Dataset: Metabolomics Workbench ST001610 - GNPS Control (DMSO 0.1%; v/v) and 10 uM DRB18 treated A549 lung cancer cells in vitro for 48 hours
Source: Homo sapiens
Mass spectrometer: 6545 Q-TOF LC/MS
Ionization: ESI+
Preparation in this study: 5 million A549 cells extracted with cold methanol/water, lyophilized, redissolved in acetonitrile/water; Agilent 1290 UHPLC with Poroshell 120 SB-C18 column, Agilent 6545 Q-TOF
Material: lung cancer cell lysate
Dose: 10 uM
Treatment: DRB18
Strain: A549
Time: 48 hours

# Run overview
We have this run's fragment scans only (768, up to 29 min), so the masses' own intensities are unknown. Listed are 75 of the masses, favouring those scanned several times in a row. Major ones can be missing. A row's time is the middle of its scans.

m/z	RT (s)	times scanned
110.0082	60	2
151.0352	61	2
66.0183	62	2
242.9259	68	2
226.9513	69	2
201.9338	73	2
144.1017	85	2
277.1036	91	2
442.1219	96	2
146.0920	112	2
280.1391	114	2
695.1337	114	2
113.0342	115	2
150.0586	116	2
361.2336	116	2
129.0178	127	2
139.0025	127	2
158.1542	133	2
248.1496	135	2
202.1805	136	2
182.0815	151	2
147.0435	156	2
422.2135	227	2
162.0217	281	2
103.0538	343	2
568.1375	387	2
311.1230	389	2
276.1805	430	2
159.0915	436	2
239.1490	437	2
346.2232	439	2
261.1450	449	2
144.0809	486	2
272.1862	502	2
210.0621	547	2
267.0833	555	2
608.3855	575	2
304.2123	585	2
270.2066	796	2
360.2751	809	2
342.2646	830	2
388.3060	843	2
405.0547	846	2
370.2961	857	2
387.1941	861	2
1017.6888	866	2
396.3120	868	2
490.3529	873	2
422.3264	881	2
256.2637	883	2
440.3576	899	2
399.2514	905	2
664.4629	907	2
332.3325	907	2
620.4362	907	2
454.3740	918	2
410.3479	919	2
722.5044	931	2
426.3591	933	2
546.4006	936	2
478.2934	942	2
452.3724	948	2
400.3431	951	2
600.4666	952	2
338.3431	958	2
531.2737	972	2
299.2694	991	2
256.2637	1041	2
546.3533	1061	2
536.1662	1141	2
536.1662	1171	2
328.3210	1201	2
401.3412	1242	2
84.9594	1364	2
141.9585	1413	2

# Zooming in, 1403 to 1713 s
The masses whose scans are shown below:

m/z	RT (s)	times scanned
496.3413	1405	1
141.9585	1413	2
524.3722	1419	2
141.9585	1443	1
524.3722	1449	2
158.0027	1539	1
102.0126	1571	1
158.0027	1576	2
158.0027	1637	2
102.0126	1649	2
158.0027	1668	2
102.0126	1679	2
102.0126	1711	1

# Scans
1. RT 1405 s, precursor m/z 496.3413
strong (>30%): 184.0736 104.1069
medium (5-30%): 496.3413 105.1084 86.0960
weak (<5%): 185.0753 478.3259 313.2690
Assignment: Fragments are those of a lysophosphatidylcholine. Mass fits LPC 16:0, C24H50NO7P, as [M+H]+.
Peak formulas, by exact mass: 496.3413 C24H51NO7P+ (precursor); 184.0736 C5H15NO4P+; 104.1069 C5H14NO+; 86.0960 C5H12N+

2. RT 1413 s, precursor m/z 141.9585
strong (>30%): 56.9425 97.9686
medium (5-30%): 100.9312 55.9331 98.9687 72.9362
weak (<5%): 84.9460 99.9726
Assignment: Likely inorganic or metal-containing ion.

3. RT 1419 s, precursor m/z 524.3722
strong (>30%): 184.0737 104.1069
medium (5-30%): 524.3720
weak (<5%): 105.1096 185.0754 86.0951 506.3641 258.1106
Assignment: Fragments are those of a lysophosphatidylcholine. Mass fits LPC 18:0, C26H54NO7P, as [M+H]+.
Peak formulas, by exact mass: 524.3720 C26H55NO7P+ (precursor); 184.0737 C5H15NO4P+; 104.1069 C5H14NO+

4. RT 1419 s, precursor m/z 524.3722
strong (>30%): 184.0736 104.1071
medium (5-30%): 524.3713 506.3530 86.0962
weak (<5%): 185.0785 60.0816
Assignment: Fragments are those of a lysophosphatidylcholine. Mass fits LPC 18:0, C26H54NO7P, as [M+H]+. Branching and the place of the chain on the backbone are not determined.
Peak formulas, by exact mass: 524.3713 C26H55NO7P+ (precursor); 184.0736 C5H15NO4P+; 104.1071 C5H14NO+; 86.0962 C5H12N+

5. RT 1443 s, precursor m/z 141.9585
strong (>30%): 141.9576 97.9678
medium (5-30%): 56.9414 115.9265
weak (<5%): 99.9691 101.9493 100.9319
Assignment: Likely inorganic or metal-containing ion.

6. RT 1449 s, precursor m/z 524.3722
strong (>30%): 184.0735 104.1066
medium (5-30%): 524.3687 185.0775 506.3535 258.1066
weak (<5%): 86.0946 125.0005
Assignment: lysophosphatidylcholine; LPC 18:0; C26H54NO7P; [M+H]+.
Peak formulas, by exact mass: 524.3687 C26H55NO7P+ (precursor); 184.0735 C5H15NO4P+; 125.0005 C2H6O4P+; 104.1066 C5H14NO+

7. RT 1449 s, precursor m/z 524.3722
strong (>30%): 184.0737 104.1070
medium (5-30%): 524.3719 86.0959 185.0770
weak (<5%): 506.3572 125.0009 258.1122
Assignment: Level 3: LPC 18:0 | C26H54NO7P | [M+H]+. The spectrum gives chain length, not branching or attachment site.
Peak formulas, by exact mass: 524.3719 C26H55NO7P+ (precursor); 506.3572 C26H53NO6P+ loss of H2O; 184.0737 C5H15NO4P+; 104.1070 C5H14NO+; 86.0959 C5H12N+

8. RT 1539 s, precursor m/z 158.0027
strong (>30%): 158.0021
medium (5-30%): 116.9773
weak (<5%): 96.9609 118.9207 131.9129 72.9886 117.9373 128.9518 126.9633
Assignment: Likely inorganic or metal-containing ion.

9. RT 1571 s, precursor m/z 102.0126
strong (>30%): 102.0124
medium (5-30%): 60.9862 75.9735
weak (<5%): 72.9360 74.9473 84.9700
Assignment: Likely inorganic or metal-containing ion.

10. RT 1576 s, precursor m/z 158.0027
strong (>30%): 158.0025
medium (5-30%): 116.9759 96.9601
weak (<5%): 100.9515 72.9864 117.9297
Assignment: Likely inorganic or metal-containing ion.

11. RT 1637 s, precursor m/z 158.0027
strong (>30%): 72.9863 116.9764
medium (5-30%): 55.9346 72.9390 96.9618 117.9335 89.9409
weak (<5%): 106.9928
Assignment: Likely inorganic or metal-containing ion.

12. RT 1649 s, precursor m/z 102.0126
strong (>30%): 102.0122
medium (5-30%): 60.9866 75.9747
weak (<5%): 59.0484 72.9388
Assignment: Likely inorganic or metal-containing ion.

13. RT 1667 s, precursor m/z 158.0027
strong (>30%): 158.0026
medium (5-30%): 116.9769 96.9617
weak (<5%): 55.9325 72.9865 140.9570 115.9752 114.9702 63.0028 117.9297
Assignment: Likely inorganic or metal-containing ion.

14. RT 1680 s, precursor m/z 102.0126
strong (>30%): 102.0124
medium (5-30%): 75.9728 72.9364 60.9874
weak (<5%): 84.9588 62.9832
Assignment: Likely inorganic or metal-containing ion.

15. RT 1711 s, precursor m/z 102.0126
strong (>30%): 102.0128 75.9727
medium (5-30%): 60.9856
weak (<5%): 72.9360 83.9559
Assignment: Likely inorganic or metal-containing ion.

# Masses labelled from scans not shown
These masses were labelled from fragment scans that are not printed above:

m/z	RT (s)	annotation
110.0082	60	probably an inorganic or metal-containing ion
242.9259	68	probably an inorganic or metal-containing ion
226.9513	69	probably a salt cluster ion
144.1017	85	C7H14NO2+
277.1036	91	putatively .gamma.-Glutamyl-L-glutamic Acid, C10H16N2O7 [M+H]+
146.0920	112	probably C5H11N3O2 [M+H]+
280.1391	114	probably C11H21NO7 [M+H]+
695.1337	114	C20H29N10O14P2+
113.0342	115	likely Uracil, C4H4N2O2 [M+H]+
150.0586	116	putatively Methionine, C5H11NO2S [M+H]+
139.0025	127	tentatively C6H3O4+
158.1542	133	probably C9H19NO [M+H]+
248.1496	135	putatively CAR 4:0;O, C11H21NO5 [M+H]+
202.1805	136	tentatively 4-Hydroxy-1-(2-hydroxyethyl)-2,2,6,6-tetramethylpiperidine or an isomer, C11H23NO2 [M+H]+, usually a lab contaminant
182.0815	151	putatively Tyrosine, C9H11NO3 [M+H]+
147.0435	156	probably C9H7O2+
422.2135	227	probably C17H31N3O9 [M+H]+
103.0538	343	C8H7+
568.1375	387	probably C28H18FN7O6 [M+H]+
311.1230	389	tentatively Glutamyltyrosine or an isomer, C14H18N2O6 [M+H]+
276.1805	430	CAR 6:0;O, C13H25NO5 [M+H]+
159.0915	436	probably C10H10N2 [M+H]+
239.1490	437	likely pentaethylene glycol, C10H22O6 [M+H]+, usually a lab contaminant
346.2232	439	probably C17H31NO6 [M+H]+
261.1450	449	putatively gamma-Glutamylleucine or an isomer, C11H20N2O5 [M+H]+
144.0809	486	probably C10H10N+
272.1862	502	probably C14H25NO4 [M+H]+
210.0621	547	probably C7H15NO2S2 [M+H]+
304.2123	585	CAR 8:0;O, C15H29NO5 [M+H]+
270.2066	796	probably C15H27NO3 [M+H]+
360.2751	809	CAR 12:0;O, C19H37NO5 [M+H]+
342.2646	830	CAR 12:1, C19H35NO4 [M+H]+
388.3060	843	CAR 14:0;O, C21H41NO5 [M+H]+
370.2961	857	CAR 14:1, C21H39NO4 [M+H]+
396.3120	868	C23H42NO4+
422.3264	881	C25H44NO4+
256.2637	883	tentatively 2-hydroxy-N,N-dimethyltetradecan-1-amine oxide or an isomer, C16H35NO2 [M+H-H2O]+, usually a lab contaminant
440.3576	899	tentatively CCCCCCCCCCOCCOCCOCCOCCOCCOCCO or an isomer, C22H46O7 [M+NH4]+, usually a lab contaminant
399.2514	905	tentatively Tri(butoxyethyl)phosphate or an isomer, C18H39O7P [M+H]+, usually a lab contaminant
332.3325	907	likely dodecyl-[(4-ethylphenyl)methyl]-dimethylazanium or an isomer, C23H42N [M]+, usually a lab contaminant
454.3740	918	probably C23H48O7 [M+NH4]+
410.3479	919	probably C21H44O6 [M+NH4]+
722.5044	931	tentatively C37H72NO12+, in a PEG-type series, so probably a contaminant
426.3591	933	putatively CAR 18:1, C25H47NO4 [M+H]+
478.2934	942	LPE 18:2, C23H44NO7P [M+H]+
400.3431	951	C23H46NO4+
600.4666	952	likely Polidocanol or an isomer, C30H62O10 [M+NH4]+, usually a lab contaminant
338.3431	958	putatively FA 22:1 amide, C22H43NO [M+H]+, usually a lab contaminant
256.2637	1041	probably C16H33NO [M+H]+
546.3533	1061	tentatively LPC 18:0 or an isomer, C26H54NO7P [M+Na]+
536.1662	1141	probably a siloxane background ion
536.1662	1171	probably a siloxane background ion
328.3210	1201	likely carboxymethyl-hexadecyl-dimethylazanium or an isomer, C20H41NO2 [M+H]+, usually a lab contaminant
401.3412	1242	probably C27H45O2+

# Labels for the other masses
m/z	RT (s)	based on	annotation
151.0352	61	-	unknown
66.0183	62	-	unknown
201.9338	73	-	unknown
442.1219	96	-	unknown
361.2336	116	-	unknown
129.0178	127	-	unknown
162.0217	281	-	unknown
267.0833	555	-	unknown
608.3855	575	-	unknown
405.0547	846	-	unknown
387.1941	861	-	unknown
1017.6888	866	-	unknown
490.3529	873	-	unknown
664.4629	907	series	probably an ethoxylated polymer, in a series with steps of C2H4O
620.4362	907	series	probably an ethoxylated polymer, in a series with steps of C2H4O
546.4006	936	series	probably an ethoxylated polymer, in a series with steps of C2H4O
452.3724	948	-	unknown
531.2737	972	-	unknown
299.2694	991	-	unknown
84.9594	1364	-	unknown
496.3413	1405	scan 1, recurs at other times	LPC 16:0, C24H50NO7P [M+H]+ (perhaps background, or a peak's tail)
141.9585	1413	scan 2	probably an inorganic or metal-containing ion
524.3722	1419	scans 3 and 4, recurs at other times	LPC 18:0, C26H54NO7P [M+H]+ (perhaps background, or a peak's tail)
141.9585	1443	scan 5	probably an inorganic or metal-containing ion
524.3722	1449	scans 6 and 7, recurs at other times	LPC 18:0, C26H54NO7P [M+H]+ (perhaps background, or a peak's tail)
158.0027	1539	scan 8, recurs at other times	probably an inorganic or metal-containing ion (perhaps background, or a peak's tail)
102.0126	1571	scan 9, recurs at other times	probably an inorganic or metal-containing ion (perhaps background, or a peak's tail)
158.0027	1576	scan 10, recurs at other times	probably an inorganic or metal-containing ion (perhaps background, or a peak's tail)
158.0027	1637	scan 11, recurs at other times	probably an inorganic or metal-containing ion (perhaps background, or a peak's tail)
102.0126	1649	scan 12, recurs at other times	probably an inorganic or metal-containing ion (perhaps background, or a peak's tail)
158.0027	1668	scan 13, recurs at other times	probably an inorganic or metal-containing ion (perhaps background, or a peak's tail)
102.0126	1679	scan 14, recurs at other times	probably an inorganic or metal-containing ion (perhaps background, or a peak's tail)
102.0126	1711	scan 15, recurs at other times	probably an inorganic or metal-containing ion (perhaps background, or a peak's tail)